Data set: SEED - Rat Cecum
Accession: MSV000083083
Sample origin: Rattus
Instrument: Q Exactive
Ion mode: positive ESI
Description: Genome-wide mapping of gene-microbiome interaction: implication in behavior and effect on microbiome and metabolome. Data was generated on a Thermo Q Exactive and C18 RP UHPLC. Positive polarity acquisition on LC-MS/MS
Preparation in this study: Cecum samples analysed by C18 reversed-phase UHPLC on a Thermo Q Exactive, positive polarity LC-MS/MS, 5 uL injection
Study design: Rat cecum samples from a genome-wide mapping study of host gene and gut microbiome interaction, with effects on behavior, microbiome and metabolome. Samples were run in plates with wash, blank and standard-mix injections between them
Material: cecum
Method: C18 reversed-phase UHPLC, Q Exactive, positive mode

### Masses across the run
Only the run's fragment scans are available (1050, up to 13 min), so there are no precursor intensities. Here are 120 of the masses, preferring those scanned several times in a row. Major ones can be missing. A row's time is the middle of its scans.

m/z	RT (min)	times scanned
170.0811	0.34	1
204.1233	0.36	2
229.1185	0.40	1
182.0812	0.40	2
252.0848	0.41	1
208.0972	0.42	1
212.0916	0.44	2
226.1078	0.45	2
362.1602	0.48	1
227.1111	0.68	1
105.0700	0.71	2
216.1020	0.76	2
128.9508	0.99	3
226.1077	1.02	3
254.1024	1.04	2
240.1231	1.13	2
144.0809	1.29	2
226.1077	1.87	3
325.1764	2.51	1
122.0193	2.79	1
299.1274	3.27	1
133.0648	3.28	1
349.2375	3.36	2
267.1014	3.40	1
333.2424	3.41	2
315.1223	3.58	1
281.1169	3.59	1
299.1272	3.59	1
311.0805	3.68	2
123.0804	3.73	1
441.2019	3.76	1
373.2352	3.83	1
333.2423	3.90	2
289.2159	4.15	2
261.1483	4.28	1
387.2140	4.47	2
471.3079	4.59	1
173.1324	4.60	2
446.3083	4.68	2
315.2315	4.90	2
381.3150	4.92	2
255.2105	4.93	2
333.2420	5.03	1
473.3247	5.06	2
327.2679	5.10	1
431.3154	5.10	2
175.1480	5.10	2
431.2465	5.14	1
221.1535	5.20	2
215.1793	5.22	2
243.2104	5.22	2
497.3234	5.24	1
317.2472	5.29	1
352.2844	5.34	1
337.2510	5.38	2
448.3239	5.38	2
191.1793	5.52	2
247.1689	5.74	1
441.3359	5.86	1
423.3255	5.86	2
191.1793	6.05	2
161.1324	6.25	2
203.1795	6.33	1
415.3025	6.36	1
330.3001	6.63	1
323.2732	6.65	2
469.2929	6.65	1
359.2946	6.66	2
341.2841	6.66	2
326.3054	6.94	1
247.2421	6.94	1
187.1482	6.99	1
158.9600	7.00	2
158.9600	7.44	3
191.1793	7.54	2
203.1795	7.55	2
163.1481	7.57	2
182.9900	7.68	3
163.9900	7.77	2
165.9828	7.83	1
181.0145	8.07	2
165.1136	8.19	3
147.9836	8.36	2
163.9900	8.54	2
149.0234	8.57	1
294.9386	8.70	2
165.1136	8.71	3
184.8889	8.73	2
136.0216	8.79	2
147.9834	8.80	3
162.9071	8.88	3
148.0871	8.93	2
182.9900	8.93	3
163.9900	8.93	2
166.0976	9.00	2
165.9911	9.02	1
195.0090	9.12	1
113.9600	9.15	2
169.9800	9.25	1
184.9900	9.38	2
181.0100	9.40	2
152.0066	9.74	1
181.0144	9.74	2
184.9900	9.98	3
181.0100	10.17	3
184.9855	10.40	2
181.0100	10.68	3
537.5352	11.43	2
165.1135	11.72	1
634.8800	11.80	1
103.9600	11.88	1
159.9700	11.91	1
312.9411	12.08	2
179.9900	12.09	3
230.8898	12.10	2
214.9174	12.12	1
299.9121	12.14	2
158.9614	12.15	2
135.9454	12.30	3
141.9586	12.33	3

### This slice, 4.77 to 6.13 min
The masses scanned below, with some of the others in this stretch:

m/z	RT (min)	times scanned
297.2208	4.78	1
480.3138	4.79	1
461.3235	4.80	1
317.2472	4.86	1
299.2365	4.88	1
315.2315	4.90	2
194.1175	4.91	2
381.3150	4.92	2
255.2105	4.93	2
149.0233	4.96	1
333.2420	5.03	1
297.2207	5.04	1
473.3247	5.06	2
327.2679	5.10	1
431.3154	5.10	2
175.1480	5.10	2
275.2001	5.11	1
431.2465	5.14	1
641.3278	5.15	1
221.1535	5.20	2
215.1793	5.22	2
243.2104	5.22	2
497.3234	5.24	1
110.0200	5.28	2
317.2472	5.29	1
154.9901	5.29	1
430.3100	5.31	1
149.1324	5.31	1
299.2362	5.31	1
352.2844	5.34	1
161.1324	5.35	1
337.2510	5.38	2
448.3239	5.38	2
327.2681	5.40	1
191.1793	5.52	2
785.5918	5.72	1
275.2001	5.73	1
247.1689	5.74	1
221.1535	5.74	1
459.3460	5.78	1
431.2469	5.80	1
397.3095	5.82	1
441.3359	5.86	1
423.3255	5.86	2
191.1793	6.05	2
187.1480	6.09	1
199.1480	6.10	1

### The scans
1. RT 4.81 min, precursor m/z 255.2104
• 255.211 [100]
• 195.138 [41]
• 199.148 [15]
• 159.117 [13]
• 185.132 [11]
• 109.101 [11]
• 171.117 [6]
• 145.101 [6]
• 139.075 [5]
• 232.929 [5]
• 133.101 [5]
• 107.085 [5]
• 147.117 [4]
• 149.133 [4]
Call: Composition C19H27+; not identified further.
Fragment ions: 107.085 C8H11+ (loss of C11H16); 109.101 C8H13+ (loss of C11H14); 133.101 C10H13+ (loss of C9H14); 145.101 C11H13+ (loss of C8H14); 147.117 C11H15+ (loss of C8H12); 149.133 C11H17+ (loss of C8H10); 159.117 C12H15+ (loss of C7H12); 171.117 C13H15+ (loss of C6H12); 185.132 C14H17+ (loss of C5H10); 199.148 C15H19+ (loss of C4H8); 255.211 precursor

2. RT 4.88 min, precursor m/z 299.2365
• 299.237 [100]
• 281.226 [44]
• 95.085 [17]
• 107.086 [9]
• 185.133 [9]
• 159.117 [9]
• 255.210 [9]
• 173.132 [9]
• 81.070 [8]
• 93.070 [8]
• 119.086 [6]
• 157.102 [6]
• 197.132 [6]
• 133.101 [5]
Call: Composition C21H31O+; not identified further. Class: Steroids and steroid derivatives.
Fragment ions: 81.070 C6H9+; 93.070 C7H9+; 95.085 C7H11+; 107.086 C8H11+ (loss of C13H20O); 119.086 C9H11+ (loss of C12H20O); 133.101 C10H13+ (loss of C11H18O); 157.102 C12H13+ (loss of C9H18O); 159.117 C12H15+ (loss of C9H16O); 173.132 C13H17+ (loss of C8H14O); 185.133 C14H17+ (loss of C7H14O); 197.132 C15H17+ (loss of C6H14O); 255.210 C19H27+ (loss of C2H4O); 281.226 C21H29+ (loss of H2O); 299.237 precursor

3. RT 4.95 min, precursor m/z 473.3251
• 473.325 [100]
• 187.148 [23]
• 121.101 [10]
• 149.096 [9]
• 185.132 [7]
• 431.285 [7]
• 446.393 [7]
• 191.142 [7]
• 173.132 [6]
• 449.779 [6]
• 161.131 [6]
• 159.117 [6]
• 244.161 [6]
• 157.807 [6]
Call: Ion formula probably C29H45O5+.
Fragment ions: 121.101 C9H13+; 149.096 C10H13O+; 159.117 C12H15+; 173.132 C13H17+; 185.132 C14H17+; 187.148 C14H19+; 473.325 precursor

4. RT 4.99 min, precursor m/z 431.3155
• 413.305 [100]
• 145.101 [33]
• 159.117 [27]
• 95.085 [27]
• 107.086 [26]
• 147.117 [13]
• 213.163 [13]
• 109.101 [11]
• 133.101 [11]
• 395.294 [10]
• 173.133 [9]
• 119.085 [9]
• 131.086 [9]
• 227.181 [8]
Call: Composition C27H43O4+; not identified further. Class: Steroids and steroid derivatives.
Fragment ions: 95.085 C7H11+; 107.086 C8H11+; 109.101 C8H13+; 119.085 C9H11+; 131.086 C10H11+; 133.101 C10H13+; 145.101 C11H13+; 147.117 C11H15+; 159.117 C12H15+; 173.133 C13H17+; 213.163 C16H21+; 395.294 C27H39O2+ (loss of 2 H2O); 413.305 C27H41O3+ (loss of H2O)

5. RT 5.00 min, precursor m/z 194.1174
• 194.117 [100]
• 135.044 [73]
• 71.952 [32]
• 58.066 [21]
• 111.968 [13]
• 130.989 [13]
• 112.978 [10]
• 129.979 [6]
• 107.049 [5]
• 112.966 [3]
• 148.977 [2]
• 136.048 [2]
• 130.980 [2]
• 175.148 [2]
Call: Likely formula C11H16NO2 ([M]+, ion C11H16NO2+).
Possible structures for C11H16NO2 [M]+ (probability): (4-carboxyphenyl)methyl-trimethylazanium, C[N+](C)(C)Cc1ccc(C(=O)O)cc1: 0.48; (3-carboxyphenyl)methyl-trimethylazanium, C[N+](C)(C)Cc1cccc(C(=O)O)c1: 0.03; other: 0.49
Fragment ions: 58.066 C3H8N+ (loss of C8H8O2); 107.049 C7H7O+ (loss of C4H9NO); 135.044 C8H7O2+ (loss of C3H9N); 194.117 precursor

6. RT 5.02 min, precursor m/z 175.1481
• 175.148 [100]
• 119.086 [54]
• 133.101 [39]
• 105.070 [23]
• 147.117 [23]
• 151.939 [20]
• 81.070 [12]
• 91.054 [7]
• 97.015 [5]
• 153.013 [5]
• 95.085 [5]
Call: Composition C13H19+; not identified further.
Fragment ions: 81.070 C6H9+ (loss of C7H10); 91.054 C7H7+ (loss of C6H12); 95.085 C7H11+ (loss of C6H8); 105.070 C8H9+ (loss of C5H10); 119.086 C9H11+ (loss of C4H8); 133.101 C10H13+ (loss of C3H6); 147.117 C11H15+ (loss of C2H4); 175.148 precursor

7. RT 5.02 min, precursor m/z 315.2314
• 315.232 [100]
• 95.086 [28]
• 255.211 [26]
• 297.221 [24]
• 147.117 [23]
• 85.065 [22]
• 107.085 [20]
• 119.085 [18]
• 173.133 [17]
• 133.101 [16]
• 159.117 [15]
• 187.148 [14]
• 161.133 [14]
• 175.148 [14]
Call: Composition C21H31O2+; not identified further. Class: Steroids and steroid derivatives.
Fragment ions: 85.065 C5H9O+; 95.086 C7H11+; 107.085 C8H11+; 119.085 C9H11+ (loss of C12H20O2); 133.101 C10H13+ (loss of C11H18O2); 147.117 C11H15+ (loss of C10H16O2); 159.117 C12H15+ (loss of C9H16O2); 161.133 C12H17+ (loss of C9H14O2); 173.133 C13H17+ (loss of C8H14O2); 175.148 C13H19+ (loss of C8H12O2); 187.148 C14H19+ (loss of C7H12O2); 255.211 C19H27+ (loss of C2H4O2); 297.221 C21H29O+ (loss of H2O); 315.232 precursor

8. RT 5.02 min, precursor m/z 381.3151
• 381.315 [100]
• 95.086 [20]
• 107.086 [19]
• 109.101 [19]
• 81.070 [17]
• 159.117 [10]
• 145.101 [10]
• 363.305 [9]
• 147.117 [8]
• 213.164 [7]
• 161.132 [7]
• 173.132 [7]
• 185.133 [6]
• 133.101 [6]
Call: Composition C27H41O+; not identified further. Class: Steroids and steroid derivatives.
Fragment ions: 81.070 C6H9+; 95.086 C7H11+; 107.086 C8H11+; 109.101 C8H13+; 133.101 C10H13+; 145.101 C11H13+; 147.117 C11H15+; 159.117 C12H15+; 161.132 C12H17+; 173.132 C13H17+; 185.133 C14H17+ (loss of C13H24O); 213.164 C16H21+ (loss of C11H20O); 363.305 C27H39+ (loss of H2O); 381.315 precursor

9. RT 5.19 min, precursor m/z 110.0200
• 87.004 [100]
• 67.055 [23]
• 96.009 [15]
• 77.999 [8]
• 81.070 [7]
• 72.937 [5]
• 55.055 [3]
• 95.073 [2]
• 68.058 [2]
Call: Reads as inorganic or metal-containing ion. A better scan would help confirm this.

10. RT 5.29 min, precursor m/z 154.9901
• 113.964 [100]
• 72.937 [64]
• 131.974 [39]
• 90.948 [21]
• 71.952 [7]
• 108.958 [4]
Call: Reads as inorganic or metal-containing ion.

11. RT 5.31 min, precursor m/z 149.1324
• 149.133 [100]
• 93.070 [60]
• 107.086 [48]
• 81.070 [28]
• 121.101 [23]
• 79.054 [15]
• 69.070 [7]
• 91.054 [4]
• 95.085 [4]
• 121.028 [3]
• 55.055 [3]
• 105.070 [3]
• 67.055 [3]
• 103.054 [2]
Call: Composition C11H17+; not identified further.
Fragment ions: 55.055 C4H7+ (loss of C7H10); 67.055 C5H7+ (loss of C6H10); 69.070 C5H9+ (loss of C6H8); 79.054 C6H7+ (loss of C5H10); 81.070 C6H9+ (loss of C5H8); 91.054 C7H7+ (loss of C4H10); 93.070 C7H9+ (loss of C4H8); 95.085 C7H11+ (loss of C4H6); 105.070 C8H9+ (loss of C3H8); 107.086 C8H11+ (loss of C3H6); 121.101 C9H13+ (loss of C2H4); 149.133 precursor

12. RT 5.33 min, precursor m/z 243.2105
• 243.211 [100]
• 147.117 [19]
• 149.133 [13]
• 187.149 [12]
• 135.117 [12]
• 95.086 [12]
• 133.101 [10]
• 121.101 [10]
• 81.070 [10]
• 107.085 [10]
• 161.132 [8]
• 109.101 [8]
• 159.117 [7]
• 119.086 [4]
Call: Composition C18H27+; not identified further.
Fragment ions: 81.070 C6H9+ (loss of C12H18); 95.086 C7H11+ (loss of C11H16); 107.085 C8H11+ (loss of C10H16); 109.101 C8H13+ (loss of C10H14); 119.086 C9H11+ (loss of C9H16); 121.101 C9H13+ (loss of C9H14); 133.101 C10H13+ (loss of C8H14); 135.117 C10H15+ (loss of C8H12); 147.117 C11H15+ (loss of C7H12); 149.133 C11H17+ (loss of C7H10); 159.117 C12H15+ (loss of C6H12); 161.132 C12H17+ (loss of C6H10); 187.149 C14H19+ (loss of C4H8); 243.211 precursor

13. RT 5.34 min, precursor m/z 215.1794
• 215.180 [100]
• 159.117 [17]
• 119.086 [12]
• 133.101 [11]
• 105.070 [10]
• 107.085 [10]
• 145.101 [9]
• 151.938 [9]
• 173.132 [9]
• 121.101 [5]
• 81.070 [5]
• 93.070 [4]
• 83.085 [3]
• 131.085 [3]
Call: Composition C16H23+; not identified further.
Fragment ions: 81.070 C6H9+ (loss of C10H14); 83.085 C6H11+ (loss of C10H12); 93.070 C7H9+ (loss of C9H14); 105.070 C8H9+ (loss of C8H14); 107.085 C8H11+ (loss of C8H12); 119.086 C9H11+ (loss of C7H12); 121.101 C9H13+ (loss of C7H10); 131.085 C10H11+ (loss of C6H12); 133.101 C10H13+ (loss of C6H10); 145.101 C11H13+ (loss of C5H10); 159.117 C12H15+ (loss of C4H8); 173.132 C13H17+ (loss of C3H6); 215.180 precursor

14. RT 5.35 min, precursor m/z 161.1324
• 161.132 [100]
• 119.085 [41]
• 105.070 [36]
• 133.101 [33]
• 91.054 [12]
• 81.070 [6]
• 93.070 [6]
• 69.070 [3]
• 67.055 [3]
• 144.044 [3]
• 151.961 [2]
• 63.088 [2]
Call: Composition C12H17+; not identified further.
Fragment ions: 67.055 C5H7+ (loss of C7H10); 69.070 C5H9+ (loss of C7H8); 81.070 C6H9+ (loss of C6H8); 91.054 C7H7+ (loss of C5H10); 93.070 C7H9+ (loss of C5H8); 105.070 C8H9+ (loss of C4H8); 119.085 C9H11+ (loss of C3H6); 133.101 C10H13+ (loss of C2H4); 161.132 precursor

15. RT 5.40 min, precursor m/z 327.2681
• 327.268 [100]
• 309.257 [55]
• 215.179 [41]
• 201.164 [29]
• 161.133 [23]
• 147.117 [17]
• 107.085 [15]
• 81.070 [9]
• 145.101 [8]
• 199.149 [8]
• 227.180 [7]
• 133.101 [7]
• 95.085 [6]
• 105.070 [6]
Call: Composition C23H35O+; not identified further. Class: Steroids and steroid derivatives.
Possible structures (probability): C=C1C=CCC23CCC4C(CCC5CC(O)CCC54C)C2CCC13 as [M+H]+: 0.18; C#CC(C)C1CCC2C3CC=C4CC(O)CCC4(C)C3CCC12C as [M+H]+: 0.09; CC1CC(O)CC2CCC3=C4CCC5CCCCC5C4=CCC3C12 as [M+H]+: 0.05; C=C=CC(O)C1CCC2C3CCC4CC(O)CCC4(C)C3CCC12C as [M+H-H2O]+: 0.04; other: 0.64
Fragment ions: 81.070 C6H9+; 95.085 C7H11+; 105.070 C8H9+; 107.085 C8H11+; 133.101 C10H13+ (loss of C13H22O); 145.101 C11H13+ (loss of C12H22O); 147.117 C11H15+ (loss of C12H20O); 161.133 C12H17+ (loss of C11H18O); 199.149 C15H19+ (loss of C8H16O); 201.164 C15H21+ (loss of C8H14O); 215.179 C16H23+ (loss of C7H12O); 227.180 C17H23+ (loss of C6H12O); 309.257 C23H33+ (loss of H2O); 327.268 precursor

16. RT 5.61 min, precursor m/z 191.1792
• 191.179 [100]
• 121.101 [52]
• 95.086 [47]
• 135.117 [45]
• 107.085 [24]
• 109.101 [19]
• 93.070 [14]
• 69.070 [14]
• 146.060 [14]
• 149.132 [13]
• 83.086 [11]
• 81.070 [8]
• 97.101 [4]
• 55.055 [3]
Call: Composition C14H23+; not identified further.
Fragment ions: 55.055 C4H7+ (loss of C10H16); 69.070 C5H9+ (loss of C9H14); 81.070 C6H9+ (loss of C8H14); 83.086 C6H11+ (loss of C8H12); 93.070 C7H9+ (loss of C7H14); 95.086 C7H11+ (loss of C7H12); 97.101 C7H13+ (loss of C7H10); 107.085 C8H11+ (loss of C6H12); 109.101 C8H13+ (loss of C6H10); 121.101 C9H13+ (loss of C5H10); 135.117 C10H15+ (loss of C4H8); 149.132 C11H17+ (loss of C3H6); 191.179 precursor

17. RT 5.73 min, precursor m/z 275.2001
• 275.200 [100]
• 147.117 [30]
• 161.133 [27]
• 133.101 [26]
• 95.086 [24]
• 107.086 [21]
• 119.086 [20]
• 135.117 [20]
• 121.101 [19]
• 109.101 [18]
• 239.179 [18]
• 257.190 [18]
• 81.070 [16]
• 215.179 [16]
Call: Composition C18H27O2+; not identified further. Class: Fatty Acyls.
Fragment ions: 81.070 C6H9+ (loss of C12H18O2); 95.086 C7H11+ (loss of C11H16O2); 107.086 C8H11+ (loss of C10H16O2); 109.101 C8H13+ (loss of C10H14O2); 119.086 C9H11+ (loss of C9H16O2); 121.101 C9H13+ (loss of C9H14O2); 133.101 C10H13+ (loss of C8H14O2); 135.117 C10H15+ (loss of C8H12O2); 147.117 C11H15+ (loss of C7H12O2); 161.133 C12H17+ (loss of C6H10O2); 215.179 C16H23+ (loss of C2H4O2); 239.179 C18H23+ (loss of 2 H2O); 257.190 C18H25O+ (loss of H2O); 275.200 precursor

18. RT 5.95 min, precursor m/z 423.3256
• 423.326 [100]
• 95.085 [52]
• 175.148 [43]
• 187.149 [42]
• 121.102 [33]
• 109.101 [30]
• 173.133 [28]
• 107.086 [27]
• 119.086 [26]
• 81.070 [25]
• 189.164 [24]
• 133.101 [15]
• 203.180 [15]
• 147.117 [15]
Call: Composition C29H43O2+; not identified further.
Fragment ions: 81.070 C6H9+; 95.085 C7H11+; 107.086 C8H11+; 109.101 C8H13+; 119.086 C9H11+; 121.102 C9H13+; 133.101 C10H13+; 147.117 C11H15+; 173.133 C13H17+; 175.148 C13H19+; 187.149 C14H19+; 189.164 C14H21+; 203.180 C15H23+; 423.326 precursor

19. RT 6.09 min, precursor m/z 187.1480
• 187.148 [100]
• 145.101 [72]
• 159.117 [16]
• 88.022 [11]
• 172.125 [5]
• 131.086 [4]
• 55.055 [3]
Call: Composition C14H19+; not identified further.
Fragment ions: 131.086 C10H11+ (loss of C4H8); 145.101 C11H13+ (loss of C3H6); 159.117 C12H15+ (loss of C2H4); 187.148 precursor

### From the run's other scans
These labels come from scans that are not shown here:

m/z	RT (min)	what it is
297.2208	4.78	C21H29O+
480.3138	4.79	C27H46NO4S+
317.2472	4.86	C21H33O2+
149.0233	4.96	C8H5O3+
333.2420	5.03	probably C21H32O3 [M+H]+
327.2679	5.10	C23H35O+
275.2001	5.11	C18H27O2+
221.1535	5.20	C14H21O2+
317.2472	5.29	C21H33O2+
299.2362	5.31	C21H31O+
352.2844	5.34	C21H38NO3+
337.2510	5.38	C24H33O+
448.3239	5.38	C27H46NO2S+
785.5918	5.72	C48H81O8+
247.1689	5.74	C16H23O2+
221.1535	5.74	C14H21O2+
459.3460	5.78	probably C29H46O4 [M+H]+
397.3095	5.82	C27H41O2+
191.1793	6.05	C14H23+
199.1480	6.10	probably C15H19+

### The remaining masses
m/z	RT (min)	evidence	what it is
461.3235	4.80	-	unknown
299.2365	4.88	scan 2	C21H31O+
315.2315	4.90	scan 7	C21H31O2+
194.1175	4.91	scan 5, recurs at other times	probably C11H16NO2 [M]+ (perhaps background, or a peak's tail)
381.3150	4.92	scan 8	C27H41O+
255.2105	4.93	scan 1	C19H27+
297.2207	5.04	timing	probably [M+H-2H2O]+ of the molecule that gives 333.2420 (C21H32O3)
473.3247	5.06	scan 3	tentatively C29H45O5+
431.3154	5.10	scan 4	C27H43O4+
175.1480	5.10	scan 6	C13H19+
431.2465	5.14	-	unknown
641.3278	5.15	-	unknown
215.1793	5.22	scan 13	C16H23+
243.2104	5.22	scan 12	C18H27+
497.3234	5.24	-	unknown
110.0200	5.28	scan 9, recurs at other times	probably an inorganic or metal-containing ion (perhaps background, or a peak's tail)
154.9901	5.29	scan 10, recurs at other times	probably an inorganic or metal-containing ion (perhaps background, or a peak's tail)
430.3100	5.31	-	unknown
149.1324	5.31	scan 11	C11H17+
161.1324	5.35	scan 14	C12H17+
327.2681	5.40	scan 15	C23H35O+
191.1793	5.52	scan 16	C14H23+
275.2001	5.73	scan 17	C18H27O2+
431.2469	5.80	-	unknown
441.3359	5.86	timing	probably [M+H-H2O]+ of the molecule that gives 459.3460 (C29H46O4)
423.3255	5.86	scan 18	C29H43O2+
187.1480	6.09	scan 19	C14H19+

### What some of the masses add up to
- At 5.03 min, 2 masses probably come from one molecule, C21H32O3: 333.2420 [M+H]+ and 297.2207 [M+H-2H2O]+.
- At 5.78 min, 2 masses probably come from one molecule, C29H46O4: 459.3460 [M+H]+ and 441.3359 [M+H-H2O]+.